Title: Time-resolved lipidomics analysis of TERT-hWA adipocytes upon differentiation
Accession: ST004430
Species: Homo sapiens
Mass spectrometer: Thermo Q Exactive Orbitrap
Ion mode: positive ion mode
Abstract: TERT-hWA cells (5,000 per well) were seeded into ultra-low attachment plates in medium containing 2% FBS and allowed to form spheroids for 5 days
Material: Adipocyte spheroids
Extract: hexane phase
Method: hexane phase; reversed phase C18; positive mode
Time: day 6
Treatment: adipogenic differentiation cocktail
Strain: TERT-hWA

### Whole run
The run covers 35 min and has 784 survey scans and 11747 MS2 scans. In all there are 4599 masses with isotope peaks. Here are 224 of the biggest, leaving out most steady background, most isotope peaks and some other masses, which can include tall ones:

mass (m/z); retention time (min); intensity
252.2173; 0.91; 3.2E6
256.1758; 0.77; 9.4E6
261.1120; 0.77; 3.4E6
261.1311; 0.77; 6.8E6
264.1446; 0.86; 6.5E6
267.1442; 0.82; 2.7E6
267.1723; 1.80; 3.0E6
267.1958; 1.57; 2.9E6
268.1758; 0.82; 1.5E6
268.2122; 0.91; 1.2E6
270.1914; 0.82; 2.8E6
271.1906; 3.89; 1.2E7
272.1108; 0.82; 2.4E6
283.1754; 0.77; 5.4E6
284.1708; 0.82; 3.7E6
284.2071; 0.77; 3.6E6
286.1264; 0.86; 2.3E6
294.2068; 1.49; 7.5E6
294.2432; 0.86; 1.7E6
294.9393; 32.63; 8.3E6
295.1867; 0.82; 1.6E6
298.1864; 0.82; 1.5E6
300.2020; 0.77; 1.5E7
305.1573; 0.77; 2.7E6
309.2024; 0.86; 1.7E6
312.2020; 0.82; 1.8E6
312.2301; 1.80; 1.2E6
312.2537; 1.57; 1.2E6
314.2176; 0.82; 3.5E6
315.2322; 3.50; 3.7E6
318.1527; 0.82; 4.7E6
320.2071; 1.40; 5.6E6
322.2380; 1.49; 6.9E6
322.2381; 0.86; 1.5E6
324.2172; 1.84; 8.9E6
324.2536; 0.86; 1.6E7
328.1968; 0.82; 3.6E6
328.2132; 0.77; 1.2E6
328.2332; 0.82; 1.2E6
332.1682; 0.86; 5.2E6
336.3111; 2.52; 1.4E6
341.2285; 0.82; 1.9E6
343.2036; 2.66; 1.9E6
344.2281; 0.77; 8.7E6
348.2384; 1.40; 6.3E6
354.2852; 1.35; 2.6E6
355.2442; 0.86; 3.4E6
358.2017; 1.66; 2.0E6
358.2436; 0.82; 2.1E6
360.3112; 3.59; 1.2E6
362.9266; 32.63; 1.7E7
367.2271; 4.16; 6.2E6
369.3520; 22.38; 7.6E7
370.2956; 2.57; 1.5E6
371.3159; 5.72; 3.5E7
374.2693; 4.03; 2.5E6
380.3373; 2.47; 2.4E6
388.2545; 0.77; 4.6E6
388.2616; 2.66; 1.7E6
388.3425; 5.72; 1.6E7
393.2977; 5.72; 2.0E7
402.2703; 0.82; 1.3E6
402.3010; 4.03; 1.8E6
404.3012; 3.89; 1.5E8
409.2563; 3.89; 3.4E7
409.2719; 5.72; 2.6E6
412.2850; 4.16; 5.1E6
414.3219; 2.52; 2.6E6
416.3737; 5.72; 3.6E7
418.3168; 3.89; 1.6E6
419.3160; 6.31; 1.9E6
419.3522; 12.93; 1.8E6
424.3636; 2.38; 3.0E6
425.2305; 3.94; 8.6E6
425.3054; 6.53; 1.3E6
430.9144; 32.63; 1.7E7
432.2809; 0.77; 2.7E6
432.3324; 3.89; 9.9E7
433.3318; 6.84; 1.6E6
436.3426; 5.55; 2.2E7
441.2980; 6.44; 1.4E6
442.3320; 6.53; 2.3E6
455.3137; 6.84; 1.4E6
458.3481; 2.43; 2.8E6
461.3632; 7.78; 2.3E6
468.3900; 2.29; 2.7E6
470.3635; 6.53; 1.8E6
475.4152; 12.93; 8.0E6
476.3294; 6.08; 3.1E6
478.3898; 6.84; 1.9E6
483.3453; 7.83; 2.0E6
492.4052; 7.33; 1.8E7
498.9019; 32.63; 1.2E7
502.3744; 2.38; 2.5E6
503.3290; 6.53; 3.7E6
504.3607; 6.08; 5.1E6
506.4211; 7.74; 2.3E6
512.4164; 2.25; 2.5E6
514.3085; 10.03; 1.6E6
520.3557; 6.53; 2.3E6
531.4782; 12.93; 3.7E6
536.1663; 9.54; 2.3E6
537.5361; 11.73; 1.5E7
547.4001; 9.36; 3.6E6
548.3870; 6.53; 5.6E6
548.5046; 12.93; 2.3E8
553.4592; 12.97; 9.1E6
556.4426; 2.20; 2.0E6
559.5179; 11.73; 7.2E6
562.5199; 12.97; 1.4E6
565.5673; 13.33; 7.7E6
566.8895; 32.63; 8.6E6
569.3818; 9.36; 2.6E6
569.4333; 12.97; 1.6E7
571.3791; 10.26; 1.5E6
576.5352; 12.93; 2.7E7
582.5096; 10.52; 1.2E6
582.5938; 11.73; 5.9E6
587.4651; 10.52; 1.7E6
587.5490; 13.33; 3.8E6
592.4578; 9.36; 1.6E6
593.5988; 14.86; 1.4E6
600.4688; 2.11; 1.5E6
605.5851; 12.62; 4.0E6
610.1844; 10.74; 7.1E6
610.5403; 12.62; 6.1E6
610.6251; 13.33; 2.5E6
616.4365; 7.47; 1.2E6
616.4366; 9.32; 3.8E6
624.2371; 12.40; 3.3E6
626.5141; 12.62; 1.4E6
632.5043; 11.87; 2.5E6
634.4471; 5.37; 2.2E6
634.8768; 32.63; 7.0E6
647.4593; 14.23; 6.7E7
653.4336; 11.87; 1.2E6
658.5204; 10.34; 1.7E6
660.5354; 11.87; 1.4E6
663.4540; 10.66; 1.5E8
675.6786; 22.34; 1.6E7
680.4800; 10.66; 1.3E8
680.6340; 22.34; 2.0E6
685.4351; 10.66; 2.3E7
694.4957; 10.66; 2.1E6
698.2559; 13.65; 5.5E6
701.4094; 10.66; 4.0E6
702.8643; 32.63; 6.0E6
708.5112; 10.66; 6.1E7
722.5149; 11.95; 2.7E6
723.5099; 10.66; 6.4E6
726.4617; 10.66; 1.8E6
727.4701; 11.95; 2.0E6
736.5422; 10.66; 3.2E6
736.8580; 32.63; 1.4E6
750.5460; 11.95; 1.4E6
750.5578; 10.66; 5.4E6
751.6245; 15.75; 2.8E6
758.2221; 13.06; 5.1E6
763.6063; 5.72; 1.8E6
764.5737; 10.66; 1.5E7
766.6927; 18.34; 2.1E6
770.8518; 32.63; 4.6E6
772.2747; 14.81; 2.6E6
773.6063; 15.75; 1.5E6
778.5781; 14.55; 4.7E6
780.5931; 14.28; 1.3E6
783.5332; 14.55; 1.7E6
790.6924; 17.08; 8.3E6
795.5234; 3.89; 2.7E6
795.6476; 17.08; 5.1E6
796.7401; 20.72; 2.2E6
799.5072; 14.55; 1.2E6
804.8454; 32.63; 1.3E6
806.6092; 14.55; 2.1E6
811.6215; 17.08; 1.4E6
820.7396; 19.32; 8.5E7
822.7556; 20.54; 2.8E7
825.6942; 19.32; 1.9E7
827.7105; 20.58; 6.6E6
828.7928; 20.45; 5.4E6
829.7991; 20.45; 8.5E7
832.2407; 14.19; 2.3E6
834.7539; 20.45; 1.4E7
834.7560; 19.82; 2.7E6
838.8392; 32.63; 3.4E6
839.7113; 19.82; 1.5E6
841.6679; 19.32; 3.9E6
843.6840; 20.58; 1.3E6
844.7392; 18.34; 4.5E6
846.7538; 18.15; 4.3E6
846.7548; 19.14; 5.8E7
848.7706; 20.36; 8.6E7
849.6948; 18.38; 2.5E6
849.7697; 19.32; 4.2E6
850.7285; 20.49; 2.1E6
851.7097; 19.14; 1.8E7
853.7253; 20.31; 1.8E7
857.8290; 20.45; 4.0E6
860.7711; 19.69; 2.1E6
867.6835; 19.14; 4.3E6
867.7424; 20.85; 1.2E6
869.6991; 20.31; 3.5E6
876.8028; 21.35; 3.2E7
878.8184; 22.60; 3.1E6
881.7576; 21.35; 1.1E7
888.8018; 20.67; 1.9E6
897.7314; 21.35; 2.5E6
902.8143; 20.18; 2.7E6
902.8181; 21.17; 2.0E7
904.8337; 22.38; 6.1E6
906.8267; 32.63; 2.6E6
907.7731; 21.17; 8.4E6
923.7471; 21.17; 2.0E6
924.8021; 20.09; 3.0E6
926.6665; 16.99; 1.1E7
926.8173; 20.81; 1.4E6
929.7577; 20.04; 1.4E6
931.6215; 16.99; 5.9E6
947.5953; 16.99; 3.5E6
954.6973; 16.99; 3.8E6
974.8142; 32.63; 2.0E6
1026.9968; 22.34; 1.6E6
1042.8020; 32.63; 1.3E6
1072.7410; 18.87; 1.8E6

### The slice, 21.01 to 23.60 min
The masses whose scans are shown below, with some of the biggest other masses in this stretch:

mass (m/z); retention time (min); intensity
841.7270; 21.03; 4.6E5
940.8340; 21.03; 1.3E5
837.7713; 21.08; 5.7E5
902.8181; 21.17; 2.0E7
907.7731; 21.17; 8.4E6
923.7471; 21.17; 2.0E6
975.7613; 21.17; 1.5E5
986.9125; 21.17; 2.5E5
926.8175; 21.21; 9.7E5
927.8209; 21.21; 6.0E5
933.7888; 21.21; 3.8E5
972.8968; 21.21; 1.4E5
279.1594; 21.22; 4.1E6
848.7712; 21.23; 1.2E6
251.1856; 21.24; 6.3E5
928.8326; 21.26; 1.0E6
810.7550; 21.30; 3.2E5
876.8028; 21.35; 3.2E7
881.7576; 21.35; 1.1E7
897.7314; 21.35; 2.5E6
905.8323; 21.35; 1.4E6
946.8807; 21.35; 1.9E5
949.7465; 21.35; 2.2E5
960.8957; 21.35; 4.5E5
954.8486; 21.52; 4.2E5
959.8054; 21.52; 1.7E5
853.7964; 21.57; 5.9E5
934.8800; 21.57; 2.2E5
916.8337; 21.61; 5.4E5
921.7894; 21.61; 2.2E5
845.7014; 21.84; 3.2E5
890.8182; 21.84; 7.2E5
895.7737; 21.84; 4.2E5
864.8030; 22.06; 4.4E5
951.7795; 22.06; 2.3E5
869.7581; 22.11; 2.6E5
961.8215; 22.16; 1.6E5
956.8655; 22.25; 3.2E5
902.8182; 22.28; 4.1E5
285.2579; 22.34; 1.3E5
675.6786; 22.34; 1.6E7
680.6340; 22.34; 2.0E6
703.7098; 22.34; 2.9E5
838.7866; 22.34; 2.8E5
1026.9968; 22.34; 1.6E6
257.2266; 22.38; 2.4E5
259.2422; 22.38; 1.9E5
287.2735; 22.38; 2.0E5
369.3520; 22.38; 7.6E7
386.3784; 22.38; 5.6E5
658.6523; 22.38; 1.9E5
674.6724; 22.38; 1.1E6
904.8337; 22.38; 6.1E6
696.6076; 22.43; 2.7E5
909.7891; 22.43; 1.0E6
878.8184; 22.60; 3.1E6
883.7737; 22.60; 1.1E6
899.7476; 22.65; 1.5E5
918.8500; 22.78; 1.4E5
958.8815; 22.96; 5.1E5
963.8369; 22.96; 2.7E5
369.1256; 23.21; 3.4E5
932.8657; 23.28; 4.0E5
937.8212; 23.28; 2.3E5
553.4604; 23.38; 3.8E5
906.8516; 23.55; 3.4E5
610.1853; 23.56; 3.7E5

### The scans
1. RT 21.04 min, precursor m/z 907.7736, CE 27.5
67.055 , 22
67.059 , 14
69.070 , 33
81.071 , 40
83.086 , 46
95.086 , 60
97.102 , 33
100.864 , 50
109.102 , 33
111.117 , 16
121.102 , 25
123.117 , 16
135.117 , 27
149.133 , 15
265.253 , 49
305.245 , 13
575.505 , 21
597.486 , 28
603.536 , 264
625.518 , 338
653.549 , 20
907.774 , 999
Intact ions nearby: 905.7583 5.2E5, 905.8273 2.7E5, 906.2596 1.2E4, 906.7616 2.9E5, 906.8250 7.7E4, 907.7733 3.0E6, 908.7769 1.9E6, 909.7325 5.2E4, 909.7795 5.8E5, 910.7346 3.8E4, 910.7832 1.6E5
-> C57H104O6, [M+Na]+: TG 54:3 or an isomer (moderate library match). Only the total of carbons and double bonds is known.
Annotated peaks:
69.070 C5H9+
81.071 C6H9+
83.086 C6H11+
95.086 C7H11+
97.102 C7H13+
109.102 C8H13+
111.117 C8H15+
121.102 C9H13+
123.117 C9H15+
135.117 C10H15+
149.133 C11H17+
265.253 C18H33O+
625.518 C39H70NaO4+
907.774 C57H104NaO6+ precursor

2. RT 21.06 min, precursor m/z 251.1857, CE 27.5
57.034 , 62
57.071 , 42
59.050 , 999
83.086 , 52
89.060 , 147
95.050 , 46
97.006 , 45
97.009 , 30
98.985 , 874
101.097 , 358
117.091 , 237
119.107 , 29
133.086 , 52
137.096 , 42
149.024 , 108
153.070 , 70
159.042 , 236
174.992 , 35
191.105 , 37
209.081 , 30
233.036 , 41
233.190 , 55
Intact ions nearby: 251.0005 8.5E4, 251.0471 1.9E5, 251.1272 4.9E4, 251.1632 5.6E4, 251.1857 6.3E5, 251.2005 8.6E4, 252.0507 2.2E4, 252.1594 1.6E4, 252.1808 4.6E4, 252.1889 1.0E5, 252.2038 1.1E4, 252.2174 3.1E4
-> C12H27O5+; most likely C12H26O5 as [M+H]+. No structure assigned. Confidence 0.98.
Annotated peaks:
57.034 C3H5O+
57.071 C4H9+
59.050 C3H7O+
83.086 C6H11+
89.060 C4H9O2+
95.050 C6H7O+
101.097 C6H13O+
117.091 C6H13O2+
133.086 C6H13O3+
137.096 C9H13O+
Structure candidates for C12H26O5 [M+H]+, most likely first:
Tetrapropylene glycol, CC(O)COC(C)COC(C)COC(C)CO 31%
1-[2-[2-(2-hydroxypropoxy)propoxy]propoxy]propan-2-ol, CC(O)COCC(C)OCC(C)OCC(C)O 6%
3-[3-[3-(3-hydroxypropoxy)propoxy]propoxy]propan-1-ol, OCCCOCCCOCCCOCCCO 5%
CC(O)COC(C)COCC(C)OCC(C)O 3%
none of these 55%

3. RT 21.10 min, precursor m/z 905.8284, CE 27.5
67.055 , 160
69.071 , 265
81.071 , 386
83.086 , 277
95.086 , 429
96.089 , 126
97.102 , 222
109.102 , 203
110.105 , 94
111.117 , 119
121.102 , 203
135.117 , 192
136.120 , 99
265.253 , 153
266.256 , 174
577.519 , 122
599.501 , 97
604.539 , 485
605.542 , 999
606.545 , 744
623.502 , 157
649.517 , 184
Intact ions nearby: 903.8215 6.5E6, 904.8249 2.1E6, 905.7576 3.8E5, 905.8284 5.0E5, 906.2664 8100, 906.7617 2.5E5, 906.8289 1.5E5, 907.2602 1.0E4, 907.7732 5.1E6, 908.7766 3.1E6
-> Ion formula C56H109N2O6+; adduct and structure open. Another ion of the same compound would help confirm this. Confidence 0.98.
Annotated peaks:
67.055 C5H7+
69.071 C5H9+
81.071 C6H9+
83.086 C6H11+
95.086 C7H11+
97.102 C7H13+
109.102 C8H13+
111.117 C8H15+
121.102 C9H13+
135.117 C10H15+
265.253 C18H33O+
577.519 C32H69N2O6+
599.501 C34H67N2O6+
605.542 C38H71NO4+•
623.502 C36H67N2O6+

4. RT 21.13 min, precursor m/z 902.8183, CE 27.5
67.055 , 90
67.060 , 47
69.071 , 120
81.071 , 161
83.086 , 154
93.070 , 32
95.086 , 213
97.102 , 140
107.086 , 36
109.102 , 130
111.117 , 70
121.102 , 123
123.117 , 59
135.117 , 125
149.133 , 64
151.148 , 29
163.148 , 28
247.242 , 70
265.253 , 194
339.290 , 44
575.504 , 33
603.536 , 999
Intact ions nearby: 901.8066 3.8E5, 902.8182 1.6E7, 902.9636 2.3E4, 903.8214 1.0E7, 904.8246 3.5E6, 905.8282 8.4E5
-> Appears at about the same time as scan 1, and together they fit one molecule, C57H104O6, as [M+Na]+ there and [M+NH4]+ here. [M+NH4]+ of TG 54:3, C57H104O6 (rule-based lipid annotation). Only the total of carbons and double bonds is known.
Annotated peaks:
67.055 C5H7+
69.071 C5H9+
81.071 C6H9+
83.086 C6H11+
95.086 C7H11+
97.102 C7H13+
109.102 C8H13+
111.117 C8H15+
121.102 C9H13+
123.117 C9H15+
135.117 C10H15+
149.133 C11H17+
247.242 C18H31+
265.253 C18H33O+
339.290 C21H39O3+
603.536 C39H71O4+

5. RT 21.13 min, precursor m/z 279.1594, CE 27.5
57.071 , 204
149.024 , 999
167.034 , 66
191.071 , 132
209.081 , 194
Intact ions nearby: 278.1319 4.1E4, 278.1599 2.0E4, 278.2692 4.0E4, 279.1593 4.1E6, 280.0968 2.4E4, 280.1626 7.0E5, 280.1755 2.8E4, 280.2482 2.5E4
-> C16H23O4+; most likely C16H22O4 as [M+H]+. No structure assigned. Confidence 0.96. Class: Benzene and substituted derivatives.
Annotated peaks:
57.071 C4H9+
149.024 C8H5O3+
167.034 C8H7O4+
191.071 C11H11O3+ (C5H12O lost)
209.081 C11H13O4+ (C5H10 lost)
Structure candidates for C16H22O4 [M+H]+, most likely first:
2-O-pentan-2-yl 1-O-propyl benzene-1,2-dicarboxylate, CCCOC(=O)c1ccccc1C(=O)OC(C)CCC 6%
Dibutyl phthalate, CCCCOC(=O)c1ccccc1C(=O)OCCCC 4%
Diisobutyl phthalate, CC(C)COC(=O)c1ccccc1C(=O)OCC(C)C 3%
none of these 87%

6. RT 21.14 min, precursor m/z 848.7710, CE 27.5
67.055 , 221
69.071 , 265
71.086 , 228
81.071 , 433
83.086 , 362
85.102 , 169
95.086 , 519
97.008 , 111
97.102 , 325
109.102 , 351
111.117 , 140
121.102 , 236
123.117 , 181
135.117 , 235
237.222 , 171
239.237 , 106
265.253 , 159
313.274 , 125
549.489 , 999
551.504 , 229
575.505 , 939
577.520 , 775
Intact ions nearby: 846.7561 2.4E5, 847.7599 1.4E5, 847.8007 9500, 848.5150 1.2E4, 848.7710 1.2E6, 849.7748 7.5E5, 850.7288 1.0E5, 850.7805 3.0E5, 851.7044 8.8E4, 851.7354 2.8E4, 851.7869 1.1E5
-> triacylglycerol; TG 50:2; C53H98O6; [M+NH4]+.
Annotated peaks:
67.055 C5H7+
69.071 C5H9+
71.086 C5H11+
81.071 C6H9+
83.086 C6H11+
85.102 C6H13+
95.086 C7H11+
97.102 C7H13+
109.102 C8H13+
111.117 C8H15+
121.102 C9H13+
123.117 C9H15+
135.117 C10H15+
237.222 C16H29O+
239.237 C16H31O+
265.253 C18H33O+
313.274 C19H37O3+
549.489 C35H65O4+
551.504 C35H67O4+
575.505 C37H67O4+
577.520 C37H69O4+

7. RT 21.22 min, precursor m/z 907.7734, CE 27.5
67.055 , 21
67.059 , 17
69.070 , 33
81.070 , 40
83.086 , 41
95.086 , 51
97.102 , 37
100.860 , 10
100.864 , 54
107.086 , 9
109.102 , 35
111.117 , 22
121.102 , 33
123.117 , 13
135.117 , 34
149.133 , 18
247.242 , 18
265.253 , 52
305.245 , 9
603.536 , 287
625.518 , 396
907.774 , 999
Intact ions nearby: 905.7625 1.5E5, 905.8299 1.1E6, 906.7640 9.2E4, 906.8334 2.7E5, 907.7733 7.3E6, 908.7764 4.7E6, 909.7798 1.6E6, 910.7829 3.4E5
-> Comes out with scan 4, and together they fit one molecule, C57H104O6, as [M+NH4]+ there and [M+Na]+ here. [M+Na]+ of C57H104O6. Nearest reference: TG 54:3; the fit is partial. Sum composition; the individual chains are not resolved. Class: triacylglycerol.
Annotated peaks:
69.070 C5H9+
81.070 C6H9+
83.086 C6H11+
95.086 C7H11+
97.102 C7H13+
107.086 C8H11+
109.102 C8H13+
111.117 C8H15+
121.102 C9H13+
123.117 C9H15+
135.117 C10H15+
149.133 C11H17+
247.242 C18H31+
265.253 C18H33O+
305.245 C18H34NaO2+
625.518 C39H70NaO4+
907.774 C57H104NaO6+ precursor

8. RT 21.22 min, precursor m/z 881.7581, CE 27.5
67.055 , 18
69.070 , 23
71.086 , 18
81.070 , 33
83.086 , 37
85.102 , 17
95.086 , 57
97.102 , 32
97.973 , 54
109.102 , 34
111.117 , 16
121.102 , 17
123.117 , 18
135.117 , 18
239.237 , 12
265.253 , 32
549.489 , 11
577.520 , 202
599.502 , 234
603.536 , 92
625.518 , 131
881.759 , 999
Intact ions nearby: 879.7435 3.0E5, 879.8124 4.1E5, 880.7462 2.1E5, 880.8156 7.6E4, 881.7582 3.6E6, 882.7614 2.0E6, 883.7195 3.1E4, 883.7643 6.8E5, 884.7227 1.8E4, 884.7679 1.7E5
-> C55H102NaO6+; most likely C55H102O6 as [M+Na]+. No structure assigned. Confidence 0.94. Class: Glycerolipids.
Annotated peaks:
67.055 C5H7+
69.070 C5H9+
71.086 C5H11+
81.070 C6H9+
83.086 C6H11+
85.102 C6H13+
95.086 C7H11+
97.102 C7H13+
109.102 C8H13+
111.117 C8H15+
121.102 C9H13+
123.117 C9H15+
135.117 C10H15+
239.237 C16H31O+
265.253 C18H33O+
599.502 C37H68NaO4+
625.518 C39H70NaO4+
881.759 C55H102NaO6+ precursor

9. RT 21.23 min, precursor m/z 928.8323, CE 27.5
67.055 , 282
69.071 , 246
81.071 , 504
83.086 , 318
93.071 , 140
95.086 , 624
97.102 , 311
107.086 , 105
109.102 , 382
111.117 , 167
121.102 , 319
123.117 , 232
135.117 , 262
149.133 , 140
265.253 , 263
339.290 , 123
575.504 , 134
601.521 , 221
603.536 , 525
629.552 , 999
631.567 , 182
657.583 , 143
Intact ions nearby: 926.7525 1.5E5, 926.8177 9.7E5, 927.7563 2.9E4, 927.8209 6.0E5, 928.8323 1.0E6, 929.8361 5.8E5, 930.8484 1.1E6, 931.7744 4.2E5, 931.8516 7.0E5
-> Lipid: TG 56:4 (C59H106O6, [M+NH4]+). Only the total of carbons and double bonds is known.
Annotated peaks:
67.055 C5H7+
69.071 C5H9+
81.071 C6H9+
83.086 C6H11+
93.071 C7H9+
95.086 C7H11+
97.102 C7H13+
107.086 C8H11+
109.102 C8H13+
111.117 C8H15+
121.102 C9H13+
123.117 C9H15+
135.117 C10H15+
149.133 C11H17+
265.253 C18H33O+
339.290 C21H39O3+
575.504 C37H67O4+
601.521 C39H69O4+
603.536 C39H71O4+
629.552 C41H73O4+
631.567 C41H75O4+
657.583 C43H77O4+

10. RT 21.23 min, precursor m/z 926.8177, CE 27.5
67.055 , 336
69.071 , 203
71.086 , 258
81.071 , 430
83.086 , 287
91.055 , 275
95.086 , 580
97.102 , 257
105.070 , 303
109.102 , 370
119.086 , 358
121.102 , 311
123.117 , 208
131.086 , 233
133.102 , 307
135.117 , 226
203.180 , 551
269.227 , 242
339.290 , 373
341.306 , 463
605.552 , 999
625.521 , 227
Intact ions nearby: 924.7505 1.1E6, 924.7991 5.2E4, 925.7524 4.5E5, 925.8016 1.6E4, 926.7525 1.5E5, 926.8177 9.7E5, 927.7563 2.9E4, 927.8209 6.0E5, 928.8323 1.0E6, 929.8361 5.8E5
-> Lipid: TG 56:5 (C59H104O6, [M+NH4]+). Sum composition; the individual chains are not resolved.
Annotated peaks:
67.055 C5H7+
69.071 C5H9+
71.086 C5H11+
81.071 C6H9+
83.086 C6H11+
91.055 C7H7+
95.086 C7H11+
97.102 C7H13+
105.070 C8H9+
109.102 C8H13+
119.086 C9H11+
121.102 C9H13+
123.117 C9H15+
131.086 C10H11+
133.102 C10H13+
135.117 C10H15+
203.180 C15H23+
269.227 C20H29+
339.290 C21H39O3+
341.306 C21H41O3+
605.552 C39H73O4+
625.521 C41H69O4+

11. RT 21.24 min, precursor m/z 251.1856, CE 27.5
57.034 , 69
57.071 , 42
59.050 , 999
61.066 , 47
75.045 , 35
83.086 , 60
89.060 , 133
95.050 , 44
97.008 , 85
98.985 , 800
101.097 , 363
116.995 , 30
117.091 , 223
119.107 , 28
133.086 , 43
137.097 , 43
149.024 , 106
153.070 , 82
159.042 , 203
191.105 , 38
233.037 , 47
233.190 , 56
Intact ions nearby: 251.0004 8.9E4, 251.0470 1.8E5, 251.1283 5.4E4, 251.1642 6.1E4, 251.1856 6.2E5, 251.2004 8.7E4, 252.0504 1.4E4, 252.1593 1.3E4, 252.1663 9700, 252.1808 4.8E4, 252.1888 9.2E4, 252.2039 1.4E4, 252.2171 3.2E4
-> C12H27O5+; most likely C12H26O5 as [M+H]+. No structure assigned. Confidence 0.98. Class: Organooxygen compounds.
Annotated peaks:
57.034 C3H5O+
57.071 C4H9+
59.050 C3H7O+
61.066 C3H9O+
83.086 C6H11+
89.060 C4H9O2+
95.050 C6H7O+
101.097 C6H13O+
117.091 C6H13O2+
133.086 C6H13O3+
137.097 C9H13O+
Structure candidates for C12H26O5 [M+H]+, most likely first:
Tetrapropylene glycol, CC(O)COC(C)COC(C)COC(C)CO 31%
1-[2-[2-(2-hydroxypropoxy)propoxy]propoxy]propan-2-ol, CC(O)COCC(C)OCC(C)OCC(C)O 6%
3-[3-[3-(3-hydroxypropoxy)propoxy]propoxy]propan-1-ol, OCCCOCCCOCCCOCCCO 5%
CC(O)COC(C)COCC(C)OCC(C)O 3%
none of these 55%

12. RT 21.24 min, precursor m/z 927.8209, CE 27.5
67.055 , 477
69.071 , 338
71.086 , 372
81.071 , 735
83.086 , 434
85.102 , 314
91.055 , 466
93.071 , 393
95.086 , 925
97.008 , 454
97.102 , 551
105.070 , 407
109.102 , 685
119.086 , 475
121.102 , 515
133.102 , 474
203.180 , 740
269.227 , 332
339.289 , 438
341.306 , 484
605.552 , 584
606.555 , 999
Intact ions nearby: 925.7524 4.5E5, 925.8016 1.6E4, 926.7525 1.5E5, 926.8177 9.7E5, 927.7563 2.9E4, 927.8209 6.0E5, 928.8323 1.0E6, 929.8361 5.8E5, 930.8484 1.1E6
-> Ion formula C59H108NO6+; adduct and structure open. Confidence 0.98. Class: Glycerolipids. What was isolated is the M+1 isotope of that ion.

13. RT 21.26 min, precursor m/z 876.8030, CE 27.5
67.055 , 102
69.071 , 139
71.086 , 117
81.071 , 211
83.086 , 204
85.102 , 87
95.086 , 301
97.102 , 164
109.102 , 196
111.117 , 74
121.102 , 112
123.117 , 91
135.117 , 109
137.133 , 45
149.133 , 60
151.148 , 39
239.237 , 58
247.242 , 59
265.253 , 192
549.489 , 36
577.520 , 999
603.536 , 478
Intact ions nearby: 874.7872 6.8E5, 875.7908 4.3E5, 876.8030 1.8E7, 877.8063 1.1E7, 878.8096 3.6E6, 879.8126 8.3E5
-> Elutes with scan 8, and the two masses fit one molecule, C55H102O6, as [M+Na]+ there and [M+NH4]+ here. [M+NH4]+ of TG 52:2, C55H102O6 (rule-based lipid annotation). Only the total of carbons and double bonds is known.
Annotated peaks:
67.055 C5H7+
69.071 C5H9+
71.086 C5H11+
81.071 C6H9+
83.086 C6H11+
85.102 C6H13+
95.086 C7H11+
97.102 C7H13+
109.102 C8H13+
111.117 C8H15+
121.102 C9H13+
123.117 C9H15+
135.117 C10H15+
137.133 C10H17+
149.133 C11H17+
239.237 C16H31O+
247.242 C18H31+
265.253 C18H33O+
577.520 C37H69O4+
603.536 C39H71O4+

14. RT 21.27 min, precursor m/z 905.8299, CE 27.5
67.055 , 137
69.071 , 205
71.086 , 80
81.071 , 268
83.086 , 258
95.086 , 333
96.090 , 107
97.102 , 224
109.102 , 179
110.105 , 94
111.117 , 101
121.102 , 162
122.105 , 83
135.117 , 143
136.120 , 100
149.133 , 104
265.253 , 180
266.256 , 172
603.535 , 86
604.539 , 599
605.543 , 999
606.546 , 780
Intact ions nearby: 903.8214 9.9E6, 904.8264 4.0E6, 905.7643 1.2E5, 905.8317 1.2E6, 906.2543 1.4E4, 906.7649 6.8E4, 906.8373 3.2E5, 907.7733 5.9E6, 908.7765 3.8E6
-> Ion formula C56H109N2O6+; adduct and structure open. Another ion of the same compound would help confirm this. Confidence 0.94.
Annotated peaks:
67.055 C5H7+
69.071 C5H9+
71.086 C5H11+
81.071 C6H9+
83.086 C6H11+
95.086 C7H11+
97.102 C7H13+
109.102 C8H13+
111.117 C8H15+
121.102 C9H13+
135.117 C10H15+
149.133 C11H17+
265.253 C18H33O+
603.535 C34H71N2O6+
605.543 C38H71NO4+•

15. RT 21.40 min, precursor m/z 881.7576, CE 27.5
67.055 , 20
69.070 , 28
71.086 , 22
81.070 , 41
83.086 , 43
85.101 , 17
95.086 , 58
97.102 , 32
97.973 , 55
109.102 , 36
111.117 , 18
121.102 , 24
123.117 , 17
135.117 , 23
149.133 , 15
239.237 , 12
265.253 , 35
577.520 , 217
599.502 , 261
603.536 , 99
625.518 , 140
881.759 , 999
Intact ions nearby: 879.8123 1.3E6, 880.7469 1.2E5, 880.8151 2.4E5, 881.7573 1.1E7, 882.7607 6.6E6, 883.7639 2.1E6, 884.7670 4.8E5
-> Elutes with scan 13, and together they fit one molecule, C55H102O6, as [M+NH4]+ there and [M+Na]+ here. So this ion is probably C55H102NaO6+.
Annotated peaks:
67.055 C5H7+
69.070 C5H9+
71.086 C5H11+
81.070 C6H9+
83.086 C6H11+
85.101 C6H13+
95.086 C7H11+
97.102 C7H13+
109.102 C8H13+
111.117 C8H15+
121.102 C9H13+
123.117 C9H15+
135.117 C10H15+
149.133 C11H17+
239.237 C16H31O+
265.253 C18H33O+
599.502 C37H68NaO4+
625.518 C39H70NaO4+
881.759 C55H102NaO6+ precursor

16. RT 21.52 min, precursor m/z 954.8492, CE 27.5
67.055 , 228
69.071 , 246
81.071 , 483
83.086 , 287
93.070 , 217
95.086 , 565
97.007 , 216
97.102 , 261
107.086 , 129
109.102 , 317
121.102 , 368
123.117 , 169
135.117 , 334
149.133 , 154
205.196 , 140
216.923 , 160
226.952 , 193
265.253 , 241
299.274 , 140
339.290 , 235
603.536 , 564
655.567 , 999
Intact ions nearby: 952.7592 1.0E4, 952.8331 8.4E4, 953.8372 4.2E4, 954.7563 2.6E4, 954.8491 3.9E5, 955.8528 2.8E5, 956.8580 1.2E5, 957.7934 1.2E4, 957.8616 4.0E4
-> Level 3: TG 58:5 | C61H108O6 | [M+NH4]+.
Annotated peaks:
67.055 C5H7+
69.071 C5H9+
81.071 C6H9+
83.086 C6H11+
93.070 C7H9+
95.086 C7H11+
97.102 C7H13+
107.086 C8H11+
109.102 C8H13+
121.102 C9H13+
123.117 C9H15+
135.117 C10H15+
149.133 C11H17+
205.196 C15H25+
265.253 C18H33O+
299.274 C22H35+
339.290 C21H39O3+
603.536 C39H71O4+
655.567 C43H75O4+

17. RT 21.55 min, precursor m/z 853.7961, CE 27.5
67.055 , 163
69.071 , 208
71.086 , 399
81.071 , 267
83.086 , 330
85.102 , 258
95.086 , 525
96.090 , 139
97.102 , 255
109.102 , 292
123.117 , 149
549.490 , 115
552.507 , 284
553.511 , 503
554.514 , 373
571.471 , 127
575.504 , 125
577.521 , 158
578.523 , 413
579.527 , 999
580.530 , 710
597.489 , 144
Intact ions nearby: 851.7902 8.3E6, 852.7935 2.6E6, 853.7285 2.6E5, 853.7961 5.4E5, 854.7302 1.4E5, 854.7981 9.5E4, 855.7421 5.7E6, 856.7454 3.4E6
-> Ion formula C52H105N2O6+; adduct and structure open. Another ion of the same compound would help confirm this. Confidence 0.98.
Annotated peaks:
67.055 C5H7+
69.071 C5H9+
71.086 C5H11+
81.071 C6H9+
83.086 C6H11+
85.102 C6H13+
95.086 C7H11+
97.102 C7H13+
109.102 C8H13+
123.117 C9H15+
571.471 C32H63N2O6+

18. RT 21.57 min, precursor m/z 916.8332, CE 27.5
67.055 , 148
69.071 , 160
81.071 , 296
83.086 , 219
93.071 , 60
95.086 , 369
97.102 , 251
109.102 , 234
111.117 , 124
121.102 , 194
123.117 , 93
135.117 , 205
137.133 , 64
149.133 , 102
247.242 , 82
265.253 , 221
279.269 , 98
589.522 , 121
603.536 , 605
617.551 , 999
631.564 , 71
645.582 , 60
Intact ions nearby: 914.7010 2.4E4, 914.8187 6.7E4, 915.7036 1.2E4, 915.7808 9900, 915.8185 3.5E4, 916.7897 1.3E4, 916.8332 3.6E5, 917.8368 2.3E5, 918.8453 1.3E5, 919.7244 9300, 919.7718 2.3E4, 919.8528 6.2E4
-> Level 3: TG 55:3 | C58H106O6 | [M+NH4]+.
Annotated peaks:
67.055 C5H7+
69.071 C5H9+
81.071 C6H9+
83.086 C6H11+
93.071 C7H9+
95.086 C7H11+
97.102 C7H13+
109.102 C8H13+
111.117 C8H15+
121.102 C9H13+
123.117 C9H15+
135.117 C10H15+
137.133 C10H17+
149.133 C11H17+
247.242 C18H31+
265.253 C18H33O+
279.269 C19H35O+
589.522 C38H69O4+
603.536 C39H71O4+
617.551 C40H73O4+

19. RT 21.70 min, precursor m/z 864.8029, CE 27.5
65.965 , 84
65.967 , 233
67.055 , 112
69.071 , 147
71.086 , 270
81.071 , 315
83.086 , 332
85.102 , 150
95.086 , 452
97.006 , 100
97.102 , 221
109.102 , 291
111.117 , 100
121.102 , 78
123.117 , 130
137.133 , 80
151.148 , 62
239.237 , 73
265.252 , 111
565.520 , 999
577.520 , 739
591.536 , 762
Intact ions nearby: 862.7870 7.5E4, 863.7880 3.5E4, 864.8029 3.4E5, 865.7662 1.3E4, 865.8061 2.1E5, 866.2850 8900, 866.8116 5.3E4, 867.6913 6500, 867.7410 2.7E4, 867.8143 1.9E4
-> triacylglycerol; TG 51:1; C54H102O6; [M+NH4]+.
Annotated peaks:
67.055 C5H7+
69.071 C5H9+
71.086 C5H11+
81.071 C6H9+
83.086 C6H11+
85.102 C6H13+
95.086 C7H11+
97.102 C7H13+
109.102 C8H13+
111.117 C8H15+
121.102 C9H13+
123.117 C9H15+
137.133 C10H17+
151.148 C11H19+
239.237 C16H31O+
565.520 C36H69O4+
577.520 C37H69O4+
591.536 C38H71O4+

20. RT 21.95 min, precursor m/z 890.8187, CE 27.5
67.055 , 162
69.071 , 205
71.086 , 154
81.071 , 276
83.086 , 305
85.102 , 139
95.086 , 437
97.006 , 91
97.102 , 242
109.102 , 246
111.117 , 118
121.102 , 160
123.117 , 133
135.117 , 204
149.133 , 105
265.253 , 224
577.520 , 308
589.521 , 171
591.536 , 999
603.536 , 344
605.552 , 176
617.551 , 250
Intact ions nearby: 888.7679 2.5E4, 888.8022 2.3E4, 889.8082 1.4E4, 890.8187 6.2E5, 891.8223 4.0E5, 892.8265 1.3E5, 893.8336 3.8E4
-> Level 3: TG 53:2 | C56H104O6 | [M+NH4]+.
Annotated peaks:
67.055 C5H7+
69.071 C5H9+
71.086 C5H11+
81.071 C6H9+
83.086 C6H11+
85.102 C6H13+
95.086 C7H11+
97.102 C7H13+
109.102 C8H13+
111.117 C8H15+
121.102 C9H13+
123.117 C9H15+
135.117 C10H15+
149.133 C11H17+
265.253 C18H33O+
577.520 C37H69O4+
589.521 C38H69O4+
591.536 C38H71O4+
603.536 C39H71O4+
605.552 C39H73O4+
617.551 C40H73O4+

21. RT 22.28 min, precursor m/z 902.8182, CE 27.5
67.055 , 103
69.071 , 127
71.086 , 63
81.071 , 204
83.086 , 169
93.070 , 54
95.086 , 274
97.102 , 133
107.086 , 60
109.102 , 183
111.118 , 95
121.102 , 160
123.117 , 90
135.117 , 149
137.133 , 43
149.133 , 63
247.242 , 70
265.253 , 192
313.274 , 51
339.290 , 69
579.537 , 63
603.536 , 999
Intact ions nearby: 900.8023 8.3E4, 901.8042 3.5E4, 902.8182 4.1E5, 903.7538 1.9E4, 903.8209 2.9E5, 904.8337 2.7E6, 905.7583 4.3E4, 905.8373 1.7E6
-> triacylglycerol; TG 54:3; C57H104O6; [M+NH4]+.
Annotated peaks:
67.055 C5H7+
69.071 C5H9+
71.086 C5H11+
81.071 C6H9+
83.086 C6H11+
93.070 C7H9+
95.086 C7H11+
97.102 C7H13+
107.086 C8H11+
109.102 C8H13+
111.118 C8H15+
121.102 C9H13+
123.117 C9H15+
135.117 C10H15+
137.133 C10H17+
149.133 C11H17+
247.242 C18H31+
265.253 C18H33O+
313.274 C19H37O3+
339.290 C21H39O3+
579.537 C37H71O4+
603.536 C39H71O4+

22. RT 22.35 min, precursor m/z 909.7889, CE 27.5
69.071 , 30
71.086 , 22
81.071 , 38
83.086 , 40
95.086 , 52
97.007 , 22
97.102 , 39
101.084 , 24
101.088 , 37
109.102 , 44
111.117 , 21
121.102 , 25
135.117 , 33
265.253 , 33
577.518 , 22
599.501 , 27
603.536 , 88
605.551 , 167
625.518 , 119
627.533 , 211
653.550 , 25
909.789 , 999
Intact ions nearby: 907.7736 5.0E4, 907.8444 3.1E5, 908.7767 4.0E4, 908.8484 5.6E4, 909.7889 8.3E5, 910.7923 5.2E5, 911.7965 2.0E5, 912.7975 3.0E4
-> Tentative composition C57H106NaO6+.
Annotated peaks:
69.071 C5H9+
71.086 C5H11+
81.071 C6H9+
83.086 C6H11+
95.086 C7H11+
97.102 C7H13+
109.102 C8H13+
111.117 C8H15+
121.102 C9H13+
135.117 C10H15+
265.253 C18H33O+
577.518 C35H70NaO4+
625.518 C39H70NaO4+
627.533 C39H72NaO4+
653.550 C41H74NaO4+
909.789 C57H106NaO6+ precursor

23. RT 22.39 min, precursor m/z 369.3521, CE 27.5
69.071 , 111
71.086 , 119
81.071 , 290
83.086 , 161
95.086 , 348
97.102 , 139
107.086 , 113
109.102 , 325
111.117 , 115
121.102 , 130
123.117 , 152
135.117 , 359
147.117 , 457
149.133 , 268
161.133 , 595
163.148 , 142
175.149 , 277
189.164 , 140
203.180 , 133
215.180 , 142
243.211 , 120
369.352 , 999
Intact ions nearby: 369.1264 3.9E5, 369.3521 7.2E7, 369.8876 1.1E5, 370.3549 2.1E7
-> Ion formula C27H45+; adduct and structure open. Confidence 1.00.
Annotated peaks:
69.071 C5H9+
71.086 C5H11+
81.071 C6H9+
83.086 C6H11+
95.086 C7H11+
97.102 C7H13+
107.086 C8H11+
109.102 C8H13+
111.117 C8H15+
121.102 C9H13+
123.117 C9H15+
135.117 C10H15+
147.117 C11H15+
149.133 C11H17+
161.133 C12H17+
163.148 C12H19+
175.149 C13H19+
189.164 C14H21+
203.180 C15H23+
215.180 C16H23+
243.211 C18H27+
369.352 C27H45+ precursor

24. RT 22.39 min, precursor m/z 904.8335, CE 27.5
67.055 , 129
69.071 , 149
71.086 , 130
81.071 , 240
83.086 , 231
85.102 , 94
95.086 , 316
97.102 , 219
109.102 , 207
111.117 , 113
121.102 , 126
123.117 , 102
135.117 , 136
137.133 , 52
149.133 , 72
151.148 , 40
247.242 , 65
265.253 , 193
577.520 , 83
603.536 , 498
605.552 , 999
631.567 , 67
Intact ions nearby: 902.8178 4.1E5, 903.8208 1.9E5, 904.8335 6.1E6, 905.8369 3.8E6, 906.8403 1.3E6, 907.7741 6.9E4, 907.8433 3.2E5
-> Lipid: TG 54:2 (C57H106O6, [M+NH4]+).
Annotated peaks:
67.055 C5H7+
69.071 C5H9+
71.086 C5H11+
81.071 C6H9+
83.086 C6H11+
85.102 C6H13+
95.086 C7H11+
97.102 C7H13+
109.102 C8H13+
111.117 C8H15+
121.102 C9H13+
123.117 C9H15+
135.117 C10H15+
137.133 C10H17+
149.133 C11H17+
247.242 C18H31+
265.253 C18H33O+
577.520 C37H69O4+
603.536 C39H71O4+
605.552 C39H73O4+
631.567 C41H75O4+

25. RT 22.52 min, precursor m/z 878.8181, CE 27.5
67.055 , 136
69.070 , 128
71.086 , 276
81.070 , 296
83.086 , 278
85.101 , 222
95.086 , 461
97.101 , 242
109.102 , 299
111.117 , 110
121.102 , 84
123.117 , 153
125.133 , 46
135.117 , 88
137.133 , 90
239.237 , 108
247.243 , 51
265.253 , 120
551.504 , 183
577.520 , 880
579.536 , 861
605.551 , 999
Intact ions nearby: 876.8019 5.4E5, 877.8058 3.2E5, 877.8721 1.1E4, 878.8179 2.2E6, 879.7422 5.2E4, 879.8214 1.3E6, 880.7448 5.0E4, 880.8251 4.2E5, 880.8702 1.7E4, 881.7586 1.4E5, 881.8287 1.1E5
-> triacylglycerol; TG 52:1; C55H104O6; [M+NH4]+.
Annotated peaks:
67.055 C5H7+
69.070 C5H9+
71.086 C5H11+
81.070 C6H9+
83.086 C6H11+
85.101 C6H13+
95.086 C7H11+
97.101 C7H13+
109.102 C8H13+
111.117 C8H15+
121.102 C9H13+
123.117 C9H15+
125.133 C9H17+
135.117 C10H15+
137.133 C10H17+
239.237 C16H31O+
247.243 C18H31+
265.253 C18H33O+
551.504 C35H67O4+
577.520 C37H69O4+
579.536 C37H71O4+
605.551 C39H73O4+

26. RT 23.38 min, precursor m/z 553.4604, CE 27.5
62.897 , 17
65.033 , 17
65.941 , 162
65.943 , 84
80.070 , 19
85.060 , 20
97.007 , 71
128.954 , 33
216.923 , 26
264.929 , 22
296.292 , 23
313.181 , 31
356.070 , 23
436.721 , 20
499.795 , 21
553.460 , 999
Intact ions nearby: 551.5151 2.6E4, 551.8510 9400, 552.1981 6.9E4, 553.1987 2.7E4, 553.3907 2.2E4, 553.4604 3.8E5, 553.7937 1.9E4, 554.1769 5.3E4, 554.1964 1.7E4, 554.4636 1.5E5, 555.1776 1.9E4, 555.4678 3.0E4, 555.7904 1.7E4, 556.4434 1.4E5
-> Ion formula C35H62NaO3+; adduct and structure open. Another ion of the same compound would help confirm this.

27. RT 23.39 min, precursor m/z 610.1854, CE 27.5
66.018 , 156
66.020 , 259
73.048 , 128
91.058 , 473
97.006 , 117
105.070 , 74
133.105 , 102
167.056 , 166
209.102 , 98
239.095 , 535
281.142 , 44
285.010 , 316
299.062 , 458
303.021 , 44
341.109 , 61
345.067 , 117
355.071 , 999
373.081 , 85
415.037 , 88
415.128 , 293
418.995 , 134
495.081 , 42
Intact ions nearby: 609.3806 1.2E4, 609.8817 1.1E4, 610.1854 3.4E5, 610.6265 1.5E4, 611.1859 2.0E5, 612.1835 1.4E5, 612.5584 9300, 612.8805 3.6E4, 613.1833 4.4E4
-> Likely siloxane background ion. Confidence 0.95.

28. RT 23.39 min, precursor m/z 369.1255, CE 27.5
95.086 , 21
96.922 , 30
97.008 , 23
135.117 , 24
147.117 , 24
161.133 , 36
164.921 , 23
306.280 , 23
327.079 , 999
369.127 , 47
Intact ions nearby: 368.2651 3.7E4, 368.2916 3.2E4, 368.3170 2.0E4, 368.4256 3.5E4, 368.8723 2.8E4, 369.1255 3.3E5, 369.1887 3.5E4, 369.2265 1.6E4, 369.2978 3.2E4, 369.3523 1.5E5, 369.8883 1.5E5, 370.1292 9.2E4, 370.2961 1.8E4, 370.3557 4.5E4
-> Tentatively 2-Isopropylphenyl diphenyl phosphate, CC(C)c1ccccc1OP(=O)(Oc1ccccc1)Oc1ccccc1 (C21H21O4P, [M+H]+). Confidence 0.56. Class: Organic phosphoric acids and derivatives.
Annotated peaks:
327.079 C18H16O4P+ (C3H6 lost)
369.127 C21H22O4P+ precursor
Structure candidates for C21H21O4P [M+H]+, most likely first:
2-Isopropylphenyl diphenyl phosphate, CC(C)c1ccccc1OP(=O)(Oc1ccccc1)Oc1ccccc1 56%
diphenyl (4-propan-2-ylphenyl) phosphate, CC(C)c1ccc(OP(=O)(Oc2ccccc2)Oc2ccccc2)cc1 16%
none of these 28%

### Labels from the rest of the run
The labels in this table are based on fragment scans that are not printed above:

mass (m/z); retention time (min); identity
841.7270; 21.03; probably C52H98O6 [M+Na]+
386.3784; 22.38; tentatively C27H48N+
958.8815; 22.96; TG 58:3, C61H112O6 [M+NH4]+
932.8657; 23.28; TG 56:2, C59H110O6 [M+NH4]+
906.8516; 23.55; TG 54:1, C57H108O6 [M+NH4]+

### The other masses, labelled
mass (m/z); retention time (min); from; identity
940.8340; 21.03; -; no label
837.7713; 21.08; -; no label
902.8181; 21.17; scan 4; TG 54:3, C57H104O6 [M+NH4]+
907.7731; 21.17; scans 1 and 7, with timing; probably [M+Na]+ of the molecule that gives 902.8181 (TG 54:3)
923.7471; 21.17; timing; probably [M+K]+ of the molecule that gives 902.8181 (TG 54:3)
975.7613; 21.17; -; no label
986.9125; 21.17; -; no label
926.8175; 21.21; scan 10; TG 56:5, C59H104O6 [M+NH4]+
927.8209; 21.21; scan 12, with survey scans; probably an isotope peak of 926.8175
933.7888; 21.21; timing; probably [M+Na]+ of the molecule that gives 928.8326 (TG 56:4)
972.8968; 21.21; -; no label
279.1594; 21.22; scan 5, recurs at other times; probably C16H22O4 [M+H]+ (perhaps background, or a peak's tail)
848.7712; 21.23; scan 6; TG 50:2, C53H98O6 [M+NH4]+
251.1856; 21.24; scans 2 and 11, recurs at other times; probably C12H26O5 [M+H]+ (perhaps background, or a peak's tail)
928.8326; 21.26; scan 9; TG 56:4, C59H106O6 [M+NH4]+
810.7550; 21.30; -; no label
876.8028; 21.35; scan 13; TG 52:2, C55H102O6 [M+NH4]+
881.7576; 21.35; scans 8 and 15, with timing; probably [M+Na]+ of the molecule that gives 876.8028 (TG 52:2)
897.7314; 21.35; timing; probably [M+K]+ of the molecule that gives 876.8028 (TG 52:2)
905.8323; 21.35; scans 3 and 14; probably C56H109N2O6+
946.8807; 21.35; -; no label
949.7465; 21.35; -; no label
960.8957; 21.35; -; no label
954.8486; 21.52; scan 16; TG 58:5, C61H108O6 [M+NH4]+
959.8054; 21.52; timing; probably [M+Na]+ of the molecule that gives 954.8486 (TG 58:5)
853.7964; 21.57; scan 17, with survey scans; probably an isotope peak of 850.7871, and not the ion that its scan alone suggests
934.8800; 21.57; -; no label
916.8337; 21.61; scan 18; TG 55:3, C58H106O6 [M+NH4]+
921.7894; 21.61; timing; probably [M+Na]+ of the molecule that gives 916.8337 (TG 55:3)
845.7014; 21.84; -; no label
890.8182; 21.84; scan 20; TG 53:2, C56H104O6 [M+NH4]+
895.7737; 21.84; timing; probably [M+Na]+ of the molecule that gives 890.8182 (TG 53:2)
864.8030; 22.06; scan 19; TG 51:1, C54H102O6 [M+NH4]+
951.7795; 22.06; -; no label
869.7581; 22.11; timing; probably [M+Na]+ of the molecule that gives 864.8030 (TG 51:1)
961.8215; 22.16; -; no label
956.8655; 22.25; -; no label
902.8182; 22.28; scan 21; TG 54:3, C57H104O6 [M+NH4]+
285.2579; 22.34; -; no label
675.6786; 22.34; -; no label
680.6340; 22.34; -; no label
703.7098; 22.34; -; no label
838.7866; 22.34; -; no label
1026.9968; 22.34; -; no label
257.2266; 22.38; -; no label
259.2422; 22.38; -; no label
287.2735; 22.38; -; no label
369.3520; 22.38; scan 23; C27H45+
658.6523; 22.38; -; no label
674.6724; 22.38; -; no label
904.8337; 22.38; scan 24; TG 54:2, C57H106O6 [M+NH4]+
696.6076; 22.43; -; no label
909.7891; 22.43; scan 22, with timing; probably [M+Na]+ of the molecule that gives 904.8337 (TG 54:2)
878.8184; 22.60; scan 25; TG 52:1, C55H104O6 [M+NH4]+
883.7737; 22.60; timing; probably [M+Na]+ of the molecule that gives 878.8184 (TG 52:1)
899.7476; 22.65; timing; probably [M+K]+ of the molecule that gives 878.8184 (TG 52:1)
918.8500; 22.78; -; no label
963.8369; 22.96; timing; probably [M+Na]+ of the molecule that gives 958.8815 (TG 58:3)
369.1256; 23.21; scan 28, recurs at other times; tentatively 2-Isopropylphenyl diphenyl phosphate, C21H21O4P [M+H]+, usually a lab contaminant (perhaps background, or a peak's tail)
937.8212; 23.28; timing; probably [M+Na]+ of the molecule that gives 932.8657 (TG 56:2)
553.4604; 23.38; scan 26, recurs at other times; probably C35H62NaO3+ (perhaps background, or a peak's tail)
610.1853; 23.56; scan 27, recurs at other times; probably a siloxane background ion (perhaps background, or a peak's tail)

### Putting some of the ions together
- At 21.17 min, 3 masses probably come from one molecule, TG 54:3 (C57H104O6): 902.8181 [M+NH4]+, 907.7731 [M+Na]+ and 923.7471 [M+K]+.
- At 21.26 min, 2 masses probably come from one molecule, TG 56:4 (C59H106O6): 928.8326 [M+NH4]+ and 933.7888 [M+Na]+.
- At 21.35 min, 3 masses probably come from one molecule, TG 52:2 (C55H102O6): 876.8028 [M+NH4]+, 881.7576 [M+Na]+ and 897.7314 [M+K]+.
- At 21.52 min, 2 masses probably come from one molecule, TG 58:5 (C61H108O6): 954.8486 [M+NH4]+ and 959.8054 [M+Na]+.
- At 21.61 min, 2 masses probably come from one molecule, TG 55:3 (C58H106O6): 916.8337 [M+NH4]+ and 921.7894 [M+Na]+.
- At 21.84 min, 2 masses probably come from one molecule, TG 53:2 (C56H104O6): 890.8182 [M+NH4]+ and 895.7737 [M+Na]+.
- At 22.06 min, 2 masses probably come from one molecule, TG 51:1 (C54H102O6): 864.8030 [M+NH4]+ and 869.7581 [M+Na]+.
- At 22.38 min, 2 masses probably come from one molecule, TG 54:2 (C57H106O6): 904.8337 [M+NH4]+ and 909.7891 [M+Na]+.
- At 22.60 min, 3 masses probably come from one molecule, TG 52:1 (C55H104O6): 878.8184 [M+NH4]+, 883.7737 [M+Na]+ and 899.7476 [M+K]+.
- At 22.96 min, 2 masses probably come from one molecule, TG 58:3 (C61H112O6): 958.8815 [M+NH4]+ and 963.8369 [M+Na]+.
- At 23.28 min, 2 masses probably come from one molecule, TG 56:2 (C59H110O6): 932.8657 [M+NH4]+ and 937.8212 [M+Na]+.